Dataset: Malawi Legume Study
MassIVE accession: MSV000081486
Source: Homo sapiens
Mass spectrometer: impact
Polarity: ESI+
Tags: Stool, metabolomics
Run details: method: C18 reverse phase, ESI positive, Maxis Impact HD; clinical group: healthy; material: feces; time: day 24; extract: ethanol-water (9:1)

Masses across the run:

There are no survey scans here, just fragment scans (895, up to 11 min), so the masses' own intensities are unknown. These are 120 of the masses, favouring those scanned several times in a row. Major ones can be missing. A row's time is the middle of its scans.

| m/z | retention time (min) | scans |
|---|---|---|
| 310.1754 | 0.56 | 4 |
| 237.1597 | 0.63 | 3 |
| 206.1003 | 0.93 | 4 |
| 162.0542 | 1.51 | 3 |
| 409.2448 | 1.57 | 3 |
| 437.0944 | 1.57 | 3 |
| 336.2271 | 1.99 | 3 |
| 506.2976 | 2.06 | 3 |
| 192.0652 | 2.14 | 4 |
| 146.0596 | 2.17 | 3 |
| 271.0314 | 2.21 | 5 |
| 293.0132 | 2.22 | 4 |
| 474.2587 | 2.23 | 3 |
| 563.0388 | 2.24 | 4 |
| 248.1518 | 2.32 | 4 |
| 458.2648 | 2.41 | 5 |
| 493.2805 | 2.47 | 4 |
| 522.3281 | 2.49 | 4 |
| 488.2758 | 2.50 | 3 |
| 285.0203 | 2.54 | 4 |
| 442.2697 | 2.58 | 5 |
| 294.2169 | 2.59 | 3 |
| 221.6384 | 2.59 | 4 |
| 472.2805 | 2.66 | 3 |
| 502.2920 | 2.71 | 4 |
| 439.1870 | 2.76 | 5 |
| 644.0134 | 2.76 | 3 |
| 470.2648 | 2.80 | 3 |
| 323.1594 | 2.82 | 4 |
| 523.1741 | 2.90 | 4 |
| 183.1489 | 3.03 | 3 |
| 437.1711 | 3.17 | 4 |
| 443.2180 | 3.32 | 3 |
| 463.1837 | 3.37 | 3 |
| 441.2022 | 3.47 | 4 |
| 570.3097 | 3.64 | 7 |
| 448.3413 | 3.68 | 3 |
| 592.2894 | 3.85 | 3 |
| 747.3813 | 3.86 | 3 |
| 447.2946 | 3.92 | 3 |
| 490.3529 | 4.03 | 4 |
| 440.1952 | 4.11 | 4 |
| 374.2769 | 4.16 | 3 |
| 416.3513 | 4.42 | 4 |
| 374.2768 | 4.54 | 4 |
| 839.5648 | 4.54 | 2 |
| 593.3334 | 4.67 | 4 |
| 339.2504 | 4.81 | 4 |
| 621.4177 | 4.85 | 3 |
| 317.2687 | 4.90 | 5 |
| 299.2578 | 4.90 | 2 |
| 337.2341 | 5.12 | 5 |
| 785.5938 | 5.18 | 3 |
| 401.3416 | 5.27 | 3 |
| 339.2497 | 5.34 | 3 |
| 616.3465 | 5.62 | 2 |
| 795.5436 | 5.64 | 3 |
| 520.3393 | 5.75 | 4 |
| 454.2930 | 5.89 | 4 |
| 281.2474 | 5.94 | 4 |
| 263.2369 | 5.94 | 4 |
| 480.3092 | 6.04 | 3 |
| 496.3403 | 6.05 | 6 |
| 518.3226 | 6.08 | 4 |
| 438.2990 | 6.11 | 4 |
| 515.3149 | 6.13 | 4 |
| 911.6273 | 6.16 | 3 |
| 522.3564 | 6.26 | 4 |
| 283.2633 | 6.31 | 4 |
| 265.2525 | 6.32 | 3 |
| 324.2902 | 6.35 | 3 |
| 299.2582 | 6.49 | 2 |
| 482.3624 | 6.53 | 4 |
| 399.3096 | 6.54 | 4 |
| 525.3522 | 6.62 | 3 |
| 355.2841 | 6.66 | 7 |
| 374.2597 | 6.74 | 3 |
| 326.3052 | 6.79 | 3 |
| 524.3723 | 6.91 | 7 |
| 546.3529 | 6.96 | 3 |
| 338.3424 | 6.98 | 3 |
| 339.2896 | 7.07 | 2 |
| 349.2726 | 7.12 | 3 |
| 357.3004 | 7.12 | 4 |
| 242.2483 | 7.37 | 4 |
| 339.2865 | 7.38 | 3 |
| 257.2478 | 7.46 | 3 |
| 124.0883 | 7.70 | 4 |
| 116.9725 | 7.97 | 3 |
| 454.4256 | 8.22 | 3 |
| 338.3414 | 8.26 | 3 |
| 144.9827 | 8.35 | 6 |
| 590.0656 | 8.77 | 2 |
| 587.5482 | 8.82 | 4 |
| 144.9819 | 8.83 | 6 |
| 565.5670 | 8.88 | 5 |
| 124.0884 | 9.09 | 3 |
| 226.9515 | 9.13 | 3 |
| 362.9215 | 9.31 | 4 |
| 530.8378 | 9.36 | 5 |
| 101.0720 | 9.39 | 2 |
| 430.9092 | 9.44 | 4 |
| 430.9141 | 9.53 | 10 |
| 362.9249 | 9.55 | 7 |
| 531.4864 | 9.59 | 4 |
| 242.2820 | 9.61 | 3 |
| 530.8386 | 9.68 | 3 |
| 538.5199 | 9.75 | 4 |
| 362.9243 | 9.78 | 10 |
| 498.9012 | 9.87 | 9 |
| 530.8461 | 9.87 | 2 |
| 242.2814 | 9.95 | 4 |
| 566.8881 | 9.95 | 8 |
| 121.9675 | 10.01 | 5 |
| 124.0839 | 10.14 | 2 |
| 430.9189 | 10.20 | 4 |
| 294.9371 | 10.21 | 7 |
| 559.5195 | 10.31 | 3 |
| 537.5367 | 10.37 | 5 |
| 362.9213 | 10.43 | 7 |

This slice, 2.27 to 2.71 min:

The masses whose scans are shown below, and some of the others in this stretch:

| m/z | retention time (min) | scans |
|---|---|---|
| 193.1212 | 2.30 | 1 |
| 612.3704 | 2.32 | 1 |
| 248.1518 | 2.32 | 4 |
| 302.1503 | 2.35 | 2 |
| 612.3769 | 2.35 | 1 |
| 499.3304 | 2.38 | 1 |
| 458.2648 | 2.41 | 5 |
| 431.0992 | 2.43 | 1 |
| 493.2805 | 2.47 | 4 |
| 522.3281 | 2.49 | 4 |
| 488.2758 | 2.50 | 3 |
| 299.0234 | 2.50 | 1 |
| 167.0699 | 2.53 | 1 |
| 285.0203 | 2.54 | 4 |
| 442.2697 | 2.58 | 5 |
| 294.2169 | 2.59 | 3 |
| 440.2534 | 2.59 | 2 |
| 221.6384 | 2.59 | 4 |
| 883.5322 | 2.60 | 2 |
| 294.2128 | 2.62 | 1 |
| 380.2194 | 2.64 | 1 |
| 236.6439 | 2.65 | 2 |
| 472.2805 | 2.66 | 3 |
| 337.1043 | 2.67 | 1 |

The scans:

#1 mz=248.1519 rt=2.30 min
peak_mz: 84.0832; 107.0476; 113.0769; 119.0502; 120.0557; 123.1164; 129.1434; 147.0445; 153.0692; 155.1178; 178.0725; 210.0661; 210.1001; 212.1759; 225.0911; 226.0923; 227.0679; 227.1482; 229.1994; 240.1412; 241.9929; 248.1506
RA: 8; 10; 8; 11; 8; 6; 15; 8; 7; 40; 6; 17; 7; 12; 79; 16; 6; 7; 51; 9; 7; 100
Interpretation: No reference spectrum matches. No confident formula. Neutral losses: HCl to 212.1759. Low-mass fragments fit 155.1178 C8H15N2O+, 123.1164 C9H15+, 120.0557 C6H6N3+.

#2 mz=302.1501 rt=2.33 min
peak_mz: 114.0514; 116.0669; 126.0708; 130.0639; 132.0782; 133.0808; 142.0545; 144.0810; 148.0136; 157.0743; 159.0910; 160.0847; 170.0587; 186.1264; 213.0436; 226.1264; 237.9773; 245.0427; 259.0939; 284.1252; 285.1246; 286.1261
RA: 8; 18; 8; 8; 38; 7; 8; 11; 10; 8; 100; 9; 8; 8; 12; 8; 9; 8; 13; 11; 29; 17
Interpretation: [M+H]+ of C16H19N3O3; probably trp-pro, NC(Cc1c[nH]c2ccccc12)C(=O)N1CCCC1C(=O)O or a near isomer. Estimated probability 0.76.
Peaks:
- 144.0810 C10H10N+
- 159.0910 C10H11N2+
- 259.0939 C13H13N3O3+•
- 285.1246 C16H17N2O3+ (loss of NH3)
Chance of each structure for C16H19N3O3 [M+H]+:
- trp-pro, NC(Cc1c[nH]c2ccccc12)C(=O)N1CCCC1C(=O)O (0.47)
- NC(Cc1cc2ccccc2[nH]1)C(=O)N1CCCC1C(=O)O (0.04)
- none of these (0.49)

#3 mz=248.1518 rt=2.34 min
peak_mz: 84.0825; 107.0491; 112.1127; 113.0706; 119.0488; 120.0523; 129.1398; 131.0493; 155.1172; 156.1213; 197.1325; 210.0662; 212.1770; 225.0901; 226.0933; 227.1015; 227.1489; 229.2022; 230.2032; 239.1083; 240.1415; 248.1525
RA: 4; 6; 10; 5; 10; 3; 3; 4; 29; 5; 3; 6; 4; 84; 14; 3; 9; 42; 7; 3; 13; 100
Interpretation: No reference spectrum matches. No confident formula. Low-mass fragments fit 113.0706 C5H9N2O+, 112.1127 C7H14N+.

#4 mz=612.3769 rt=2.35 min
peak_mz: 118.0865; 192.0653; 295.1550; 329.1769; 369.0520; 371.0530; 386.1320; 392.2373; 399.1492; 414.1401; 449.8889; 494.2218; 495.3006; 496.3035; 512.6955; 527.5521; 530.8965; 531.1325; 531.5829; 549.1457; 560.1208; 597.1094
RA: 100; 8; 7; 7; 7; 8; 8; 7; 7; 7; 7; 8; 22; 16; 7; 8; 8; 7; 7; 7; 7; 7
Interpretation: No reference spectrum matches. No confident formula. Low-mass fragments fit 118.0865 C5H12NO2+.

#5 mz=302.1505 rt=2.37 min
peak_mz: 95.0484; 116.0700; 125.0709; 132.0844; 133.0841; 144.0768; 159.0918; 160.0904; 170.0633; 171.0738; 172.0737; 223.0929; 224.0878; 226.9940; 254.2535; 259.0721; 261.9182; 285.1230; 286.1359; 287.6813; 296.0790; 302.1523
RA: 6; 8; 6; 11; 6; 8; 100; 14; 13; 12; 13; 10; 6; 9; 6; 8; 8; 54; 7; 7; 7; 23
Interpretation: [M+H]+ of C16H19N3O3; probably trp-pro, NC(Cc1c[nH]c2ccccc12)C(=O)N1CCCC1C(=O)O or a near isomer. Estimated probability 0.73. Likely class: Carboxylic acids and derivatives.
Peaks:
- 95.0484 C6H7O+
- 116.0700 C5H10NO2+
- 125.0709 C6H9N2O+
- 144.0768 C5H10N3O2+
- 159.0918 C10H11N2+
- 285.1230 C16H17N2O3+ (loss of NH3)
- 302.1523 C16H20N3O3+ precursor

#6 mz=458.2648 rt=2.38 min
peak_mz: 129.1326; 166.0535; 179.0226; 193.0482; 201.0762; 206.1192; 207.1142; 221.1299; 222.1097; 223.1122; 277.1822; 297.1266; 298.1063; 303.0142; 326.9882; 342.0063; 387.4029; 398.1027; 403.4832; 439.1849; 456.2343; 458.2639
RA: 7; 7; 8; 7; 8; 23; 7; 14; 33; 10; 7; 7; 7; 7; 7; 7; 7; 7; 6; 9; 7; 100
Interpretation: Composition C25H36N3O5+; not identified further. A better scan would help confirm this.

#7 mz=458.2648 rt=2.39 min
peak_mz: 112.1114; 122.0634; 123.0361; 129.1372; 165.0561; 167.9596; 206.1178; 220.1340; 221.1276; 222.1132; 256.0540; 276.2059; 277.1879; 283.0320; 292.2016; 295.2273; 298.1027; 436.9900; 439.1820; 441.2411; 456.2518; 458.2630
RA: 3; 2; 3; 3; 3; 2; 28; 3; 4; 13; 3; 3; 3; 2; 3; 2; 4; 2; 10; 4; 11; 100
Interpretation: Best ion formula, uncertain: C25H36N3O5+. Estimated probability 0.84.
Peaks:
- 112.1114 C7H14N+
- 206.1178 C12H16NO2+
- 220.1340 C13H18NO2+
- 221.1276 C12H17N2O2+
- 222.1132 C12H16NO3+
- 276.2059 C16H26N3O+
- 292.2016 C16H26N3O2+
- 295.2273 C18H31O3+
- 458.2630 C25H36N3O5+ precursor

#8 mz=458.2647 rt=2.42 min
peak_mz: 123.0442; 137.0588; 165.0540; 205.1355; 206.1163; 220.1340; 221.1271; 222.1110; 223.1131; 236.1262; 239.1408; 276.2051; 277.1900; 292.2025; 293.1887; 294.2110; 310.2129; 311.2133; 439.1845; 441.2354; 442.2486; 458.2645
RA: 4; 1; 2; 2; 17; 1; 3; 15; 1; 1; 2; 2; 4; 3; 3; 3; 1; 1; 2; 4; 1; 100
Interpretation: Composition C25H36N3O5+; not identified further. A better scan would help confirm this.

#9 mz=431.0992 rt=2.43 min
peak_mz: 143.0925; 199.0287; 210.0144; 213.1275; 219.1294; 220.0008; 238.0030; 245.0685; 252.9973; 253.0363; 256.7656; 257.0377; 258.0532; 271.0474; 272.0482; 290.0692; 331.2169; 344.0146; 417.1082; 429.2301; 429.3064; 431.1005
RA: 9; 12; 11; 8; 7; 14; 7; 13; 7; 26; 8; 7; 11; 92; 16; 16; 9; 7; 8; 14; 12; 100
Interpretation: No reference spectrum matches. No confident formula. Low-mass fragments fit 143.0925 C5H11N4O+.

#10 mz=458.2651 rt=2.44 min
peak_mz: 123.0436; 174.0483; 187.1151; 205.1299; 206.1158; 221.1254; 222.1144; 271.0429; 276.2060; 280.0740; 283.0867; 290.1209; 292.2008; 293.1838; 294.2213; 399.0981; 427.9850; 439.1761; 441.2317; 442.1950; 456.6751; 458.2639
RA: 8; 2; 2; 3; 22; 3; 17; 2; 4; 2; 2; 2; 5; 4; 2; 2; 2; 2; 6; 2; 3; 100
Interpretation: Likely formula C25H35N3O5 ([M+H]+, ion C25H36N3O5+). Estimated probability 0.92. Likely class: Phenols. A better scan would help confirm this.
Peaks:
- 123.0436 C7H7O2+
- 222.1144 C15H14N2+•
- 276.2060 C16H26N3O+
- 292.2008 C16H26N3O2+
- 294.2213 C21H28N+
- 458.2639 C25H36N3O5+ precursor
Chance of each structure for C25H35N3O5 [M+H]+:
- O=C(CCc1ccc(O)c(O)c1)NCCCCNCCCNC(=O)CCc1cccc(O)c1 (in silico) (0.14)
- O=C(CCc1ccc(O)c(O)c1)NCCCCNCCCNC(=O)CCc1ccc(O)cc1 (in silico) (0.03)
- none of these (0.83)

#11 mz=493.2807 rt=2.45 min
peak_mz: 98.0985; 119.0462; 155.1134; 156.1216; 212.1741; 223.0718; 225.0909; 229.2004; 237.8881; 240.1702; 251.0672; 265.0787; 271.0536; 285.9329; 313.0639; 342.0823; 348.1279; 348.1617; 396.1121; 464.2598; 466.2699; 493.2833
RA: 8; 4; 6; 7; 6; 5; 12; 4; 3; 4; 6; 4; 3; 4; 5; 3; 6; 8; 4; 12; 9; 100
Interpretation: Composition C28H37N4O4+; not identified further. A better scan would help confirm this.

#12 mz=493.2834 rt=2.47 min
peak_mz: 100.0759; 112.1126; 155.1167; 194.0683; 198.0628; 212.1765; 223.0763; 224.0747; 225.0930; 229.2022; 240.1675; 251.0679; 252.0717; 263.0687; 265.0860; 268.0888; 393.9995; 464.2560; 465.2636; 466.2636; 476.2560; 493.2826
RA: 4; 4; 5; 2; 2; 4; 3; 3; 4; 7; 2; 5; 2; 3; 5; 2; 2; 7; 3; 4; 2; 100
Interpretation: Likely formula C28H36N4O4 ([M+H]+, ion C28H37N4O4+). A better scan would help confirm this. Estimated probability 0.70.
Peaks:
- 100.0759 C5H10NO+
- 112.1126 C7H14N+
- 194.0683 C9H10N2O3+•
- 198.0628 C8H10N2O4+•
- 212.1765 C11H22N3O+
- 223.0763 C15H11O2+
- 229.2022 C11H25N4O+
- 251.0679 C14H9N3O2+•
- 263.0687 C15H9N3O2+•
- 265.0860 C17H13O3+
- 268.0888 C20H12O+•
- 464.2560 C27H34N3O4+ (loss of CH3N)
- 465.2636 C27H35N3O4+•
- 476.2560 C28H34N3O4+ (loss of NH3)
- 493.2826 C28H37N4O4+ precursor
Chance of each structure for C28H36N4O4 [M+H]+:
- O=C1C2c3cc(ccc3OC2c2ccc(O)cc2)C2CC(O)=NCCCN1CCCCNCCCN2 (0.26)
- O=C1CC2NCCCNCCCCN(CCCN1)C(=O)C1c3c(cccc32)OC1c1ccc(O)cc1 (0.08)
- O=C1CC2NCCCNCCCCN(CCCN1)C(=O)C=Cc1ccc(O)c(c1)Oc1ccc2cc1 (0.04)
- none of these (0.62)

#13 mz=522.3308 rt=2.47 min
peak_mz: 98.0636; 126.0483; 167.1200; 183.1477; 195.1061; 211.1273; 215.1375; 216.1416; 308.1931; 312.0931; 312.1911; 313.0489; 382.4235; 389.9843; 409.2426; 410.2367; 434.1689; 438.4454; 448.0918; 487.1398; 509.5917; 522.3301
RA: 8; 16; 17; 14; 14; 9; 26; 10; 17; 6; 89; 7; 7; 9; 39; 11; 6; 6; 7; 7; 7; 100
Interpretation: Likely formula C26H43N5O6 ([M+H]+, ion C26H44N5O6+). Estimated probability 0.89. Likely class: Polypeptides. A better scan would help confirm this.
Peaks:
- 308.1931 C11H26N5O5+
- 312.0931 C11H14N5O6+
- 312.1911 C15H26N3O4+
- 409.2426 C20H33N4O5+
- 522.3301 C26H44N5O6+ precursor
Chance of each structure for C26H43N5O6 [M+H]+:
- CCC(C)C(N)C(=O)N1CCCC1C(=O)N1CCCC1C(=O)N1CCCC1C(=O)NC(C(=O)O)C(C)C (in silico) (0.07)
- CC(C)CC(N)C(=O)N1CCCC1C(=O)N1CCCC1C(=O)N1CCCC1C(=O)NC(C(=O)O)C(C)C (in silico) (0.06)
- none of these (0.87)

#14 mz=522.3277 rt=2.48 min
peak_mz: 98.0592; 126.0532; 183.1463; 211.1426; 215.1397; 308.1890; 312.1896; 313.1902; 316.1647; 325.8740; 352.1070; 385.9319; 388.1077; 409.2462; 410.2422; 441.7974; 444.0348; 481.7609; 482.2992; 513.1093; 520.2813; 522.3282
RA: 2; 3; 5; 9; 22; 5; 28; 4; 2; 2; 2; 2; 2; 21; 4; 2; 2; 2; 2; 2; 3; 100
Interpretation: Likely formula C26H43N5O6 ([M+H]+, ion C26H44N5O6+). Estimated probability 0.93. Likely class: Polypeptides. A better scan would help confirm this.
Peaks:
- 98.0592 C5H8NO+
- 126.0532 C4H6N4O+•
- 211.1426 C9H17N5O+•
- 215.1397 C10H19N2O3+
- 316.1647 C17H22N3O3+
- 410.2422 C24H32N3O3+
- 482.2992 C23H40N5O6+ (loss of C3H4)
- 522.3282 C26H44N5O6+ precursor
Chance of each structure for C26H43N5O6 [M+H]+:
- CCC(C)C(N)C(=O)N1CCCC1C(=O)N1CCCC1C(=O)N1CCCC1C(=O)NC(C(=O)O)C(C)C (in silico) (0.08)
- CC(C)CC(N)C(=O)N1CCCC1C(=O)N1CCCC1C(=O)N1CCCC1C(=O)NC(C(=O)O)C(C)C (in silico) (0.07)
- none of these (0.85)

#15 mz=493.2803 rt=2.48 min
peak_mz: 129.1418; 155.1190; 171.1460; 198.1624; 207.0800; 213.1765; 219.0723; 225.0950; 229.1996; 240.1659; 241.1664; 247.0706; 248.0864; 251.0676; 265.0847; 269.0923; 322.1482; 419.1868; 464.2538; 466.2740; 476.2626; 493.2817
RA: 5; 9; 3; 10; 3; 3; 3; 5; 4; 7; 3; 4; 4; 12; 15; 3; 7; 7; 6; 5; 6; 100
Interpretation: Composition C28H37N4O4+; not identified further. A better scan would help confirm this.

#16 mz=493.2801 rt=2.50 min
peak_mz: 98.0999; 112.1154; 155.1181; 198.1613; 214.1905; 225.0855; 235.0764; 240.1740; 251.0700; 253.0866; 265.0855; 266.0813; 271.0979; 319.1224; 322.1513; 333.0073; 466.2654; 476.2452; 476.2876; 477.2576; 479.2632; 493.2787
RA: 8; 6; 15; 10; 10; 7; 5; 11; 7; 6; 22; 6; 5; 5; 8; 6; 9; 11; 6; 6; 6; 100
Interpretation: Composition C28H37N4O4+; not identified further. A better scan would help confirm this.

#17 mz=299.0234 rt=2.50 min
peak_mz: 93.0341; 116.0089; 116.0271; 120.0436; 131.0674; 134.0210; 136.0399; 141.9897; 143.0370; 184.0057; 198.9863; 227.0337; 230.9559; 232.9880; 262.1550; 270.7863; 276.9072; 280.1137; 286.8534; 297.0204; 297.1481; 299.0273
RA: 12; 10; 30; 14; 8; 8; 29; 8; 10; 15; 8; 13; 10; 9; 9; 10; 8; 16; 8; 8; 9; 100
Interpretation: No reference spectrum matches. No confident formula. Low-mass fragments fit 93.0341 C6H5O+.

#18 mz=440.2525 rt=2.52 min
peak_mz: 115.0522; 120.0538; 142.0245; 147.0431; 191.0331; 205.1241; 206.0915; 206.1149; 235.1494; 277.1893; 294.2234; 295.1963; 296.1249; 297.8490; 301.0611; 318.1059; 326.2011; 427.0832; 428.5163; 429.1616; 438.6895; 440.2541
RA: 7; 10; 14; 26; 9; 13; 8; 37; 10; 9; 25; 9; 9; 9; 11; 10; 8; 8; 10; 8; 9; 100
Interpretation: Composition C25H34N3O4+; not identified further. A better scan would help confirm this.

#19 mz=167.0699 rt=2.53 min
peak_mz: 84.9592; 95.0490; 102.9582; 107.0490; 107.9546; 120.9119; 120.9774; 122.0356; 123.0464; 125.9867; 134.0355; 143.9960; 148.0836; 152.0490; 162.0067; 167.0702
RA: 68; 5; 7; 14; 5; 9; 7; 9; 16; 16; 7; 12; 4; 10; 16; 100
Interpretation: Likely formula C9H10O3 ([M+H]+, ion C9H11O3+). Some main peaks are unassigned, so the spectrum may be mixed.

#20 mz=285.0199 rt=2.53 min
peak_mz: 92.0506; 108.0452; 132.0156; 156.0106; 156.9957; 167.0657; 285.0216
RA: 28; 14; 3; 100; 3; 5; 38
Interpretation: Tentatively Sulfaclozine, Nc1ccc(S(=O)(=O)Nc2cncc(Cl)n2)cc1 (C10H9ClN4O2S, [M+H]+). Estimated probability 0.52. Likely class: Benzene and substituted derivatives. A better scan would help confirm this.
Peaks:
- 108.0452 C6H6NO+
- 156.0106 C6H6NO2S+
- 285.0216 C10H10ClN4O2S+ precursor
Chance of each structure for C10H9ClN4O2S [M+H]+:
- Sulfaclozine, Nc1ccc(S(=O)(=O)Nc2cncc(Cl)n2)cc1 (0.52)
- Sulfachloropyridazine, Nc1ccc(S(=O)(=O)Nc2ccc(Cl)nn2)cc1 (0.34)
- none of these (0.14)

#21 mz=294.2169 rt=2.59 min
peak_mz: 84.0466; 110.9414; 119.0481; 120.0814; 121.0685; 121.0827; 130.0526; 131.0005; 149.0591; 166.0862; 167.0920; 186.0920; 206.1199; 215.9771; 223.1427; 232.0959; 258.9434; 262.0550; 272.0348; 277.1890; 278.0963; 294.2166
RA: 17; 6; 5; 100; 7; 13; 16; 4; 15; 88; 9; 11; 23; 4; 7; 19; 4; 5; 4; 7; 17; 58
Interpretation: Likely formula C16H27N3O2 ([M+H]+, ion C16H28N3O2+). A better scan would help confirm this. Estimated probability 0.77.
Peaks:
- 120.0814 C8H10N+
- 130.0526 C8H6N2+•
- 149.0591 C9H9O2+
- 166.0862 C9H12NO2+
- 294.2166 C16H28N3O2+ precursor

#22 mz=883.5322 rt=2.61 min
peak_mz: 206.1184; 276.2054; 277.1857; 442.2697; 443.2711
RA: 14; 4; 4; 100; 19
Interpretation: Best ion formula, uncertain: C50H71N6O8+. A better scan would help confirm this. Estimated probability 0.89.
Peaks:
- 206.1184 C12H16NO2+
- 277.1857 C11H25N4O4+
- 442.2697 C25H36N3O4+

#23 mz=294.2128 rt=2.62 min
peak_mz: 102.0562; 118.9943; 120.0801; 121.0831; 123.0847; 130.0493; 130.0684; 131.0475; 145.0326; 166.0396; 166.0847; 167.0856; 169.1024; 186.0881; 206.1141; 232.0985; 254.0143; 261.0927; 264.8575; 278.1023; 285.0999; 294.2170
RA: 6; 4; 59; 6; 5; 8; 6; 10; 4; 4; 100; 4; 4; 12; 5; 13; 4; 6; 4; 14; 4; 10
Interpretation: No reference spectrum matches. No confident formula.

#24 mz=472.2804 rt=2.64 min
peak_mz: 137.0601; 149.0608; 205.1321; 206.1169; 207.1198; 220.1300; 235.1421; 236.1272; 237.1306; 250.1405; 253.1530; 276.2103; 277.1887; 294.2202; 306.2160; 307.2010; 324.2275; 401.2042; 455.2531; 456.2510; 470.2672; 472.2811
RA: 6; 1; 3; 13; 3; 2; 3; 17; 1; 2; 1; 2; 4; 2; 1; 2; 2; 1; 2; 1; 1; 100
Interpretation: Best ion formula, uncertain: C26H38N3O5+. Estimated probability 0.64.
Peaks:
- 137.0601 C8H9O2+
- 206.1169 C12H16NO2+
- 220.1300 C8H18N3O4+
- 236.1272 C13H18NO3+
- 250.1405 C9H20N3O5+
- 294.2202 C21H28N+
- 307.2010 C17H27N2O3+
- 324.2275 C17H30N3O3+
- 455.2531 C26H35N2O5+ (loss of NH3)
- 456.2510 C25H34N3O5+ (loss of CH4)
- 472.2811 C26H38N3O5+ precursor
Chance of each structure for C26H37N3O5 [M+H]+:
- COc1cc(CCC(=O)NCCCN(CCCCN)C(=O)CCc2ccc(O)cc2)ccc1O (in silico) (0.07)
- COc1cc(CCC(=O)NCCCCNCCCNC(=O)CCc2ccc(O)cc2)ccc1O (in silico) (0.03)
- none of these (0.90)

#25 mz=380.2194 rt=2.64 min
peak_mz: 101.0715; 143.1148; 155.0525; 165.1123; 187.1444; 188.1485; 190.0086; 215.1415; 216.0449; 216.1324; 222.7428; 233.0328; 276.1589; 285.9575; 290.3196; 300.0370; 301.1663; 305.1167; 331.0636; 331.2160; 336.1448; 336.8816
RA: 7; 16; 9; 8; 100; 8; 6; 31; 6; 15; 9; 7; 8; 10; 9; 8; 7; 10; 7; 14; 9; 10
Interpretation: Likely formula C19H29N3O5 ([M+H]+, ion C19H30N3O5+). A better scan would help confirm this. Estimated probability 0.77.
Peaks:
- 101.0715 C4H9N2O+
- 165.1123 C7H17O4+
- 187.1444 C9H19N2O2+
- 215.1415 C13H17N3+•
- 276.1589 C16H22NO3+
Chance of each structure for C19H29N3O5 [M+H]+:
- Thr-Ile-Phe, CCC(C)C(NC(=O)C(N)C(C)O)C(=O)NC(Cc1ccccc1)C(=O)O (0.14)
- Thr-Leu-Phe, CC(C)CC(NC(=O)C(N)C(C)O)C(=O)NC(Cc1ccccc1)C(=O)O (0.06)
- Ile-Thr-Phe, CCC(C)C(N)C(=O)NC(C(=O)NC(Cc1ccccc1)C(=O)O)C(C)O (0.03)
- none of these (0.77)

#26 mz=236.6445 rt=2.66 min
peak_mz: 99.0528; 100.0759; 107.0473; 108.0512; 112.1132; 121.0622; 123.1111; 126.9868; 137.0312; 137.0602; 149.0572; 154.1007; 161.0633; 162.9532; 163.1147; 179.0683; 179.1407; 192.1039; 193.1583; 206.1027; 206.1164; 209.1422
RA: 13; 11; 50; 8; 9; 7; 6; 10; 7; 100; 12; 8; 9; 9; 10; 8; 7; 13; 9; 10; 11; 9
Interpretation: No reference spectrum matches. No confident formula.

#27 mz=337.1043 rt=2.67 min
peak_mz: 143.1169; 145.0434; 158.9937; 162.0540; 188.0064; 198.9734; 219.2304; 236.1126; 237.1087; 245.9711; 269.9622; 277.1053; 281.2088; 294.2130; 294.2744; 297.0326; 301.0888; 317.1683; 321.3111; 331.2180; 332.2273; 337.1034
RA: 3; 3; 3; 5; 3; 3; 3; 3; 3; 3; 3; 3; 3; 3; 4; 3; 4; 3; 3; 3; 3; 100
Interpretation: Best ion formula, uncertain: C18H18NaO5+. Another ion of the same compound would help confirm this.

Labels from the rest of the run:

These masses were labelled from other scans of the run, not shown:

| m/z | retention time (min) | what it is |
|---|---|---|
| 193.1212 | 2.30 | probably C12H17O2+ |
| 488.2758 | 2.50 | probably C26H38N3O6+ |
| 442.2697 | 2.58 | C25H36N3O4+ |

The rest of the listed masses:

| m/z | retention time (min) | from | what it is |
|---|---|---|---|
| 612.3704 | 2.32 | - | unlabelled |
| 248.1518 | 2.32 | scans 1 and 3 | unlabelled |
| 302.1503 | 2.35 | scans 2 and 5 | likely trp-pro or an isomer, C16H19N3O3 [M+H]+ |
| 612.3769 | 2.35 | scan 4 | unlabelled |
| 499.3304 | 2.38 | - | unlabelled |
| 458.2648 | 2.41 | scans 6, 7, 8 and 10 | probably C25H35N3O5 [M+H]+ |
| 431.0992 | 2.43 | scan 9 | unlabelled |
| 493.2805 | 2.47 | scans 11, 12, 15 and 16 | probably C28H36N4O4 [M+H]+ |
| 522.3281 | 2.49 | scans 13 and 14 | probably C26H43N5O6 [M+H]+ |
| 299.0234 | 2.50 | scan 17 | unlabelled |
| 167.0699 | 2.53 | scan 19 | probably C9H10O3 [M+H]+ (the spectrum may be mixed) |
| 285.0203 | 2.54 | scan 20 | tentatively Sulfaclozine, C10H9ClN4O2S [M+H]+, often an added standard |
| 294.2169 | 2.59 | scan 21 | probably C16H27N3O2 [M+H]+ |
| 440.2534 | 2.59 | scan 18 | probably C25H34N3O4+ |
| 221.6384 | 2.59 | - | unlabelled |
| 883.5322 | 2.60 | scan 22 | tentatively C50H71N6O8+ |
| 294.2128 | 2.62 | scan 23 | unlabelled |
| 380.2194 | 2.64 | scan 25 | probably C19H29N3O5 [M+H]+ |
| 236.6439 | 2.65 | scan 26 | unlabelled |
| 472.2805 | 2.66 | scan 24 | tentatively C26H38N3O5+ |
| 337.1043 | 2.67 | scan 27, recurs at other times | tentatively C18H18NaO5+ (perhaps background, or a peak's tail) |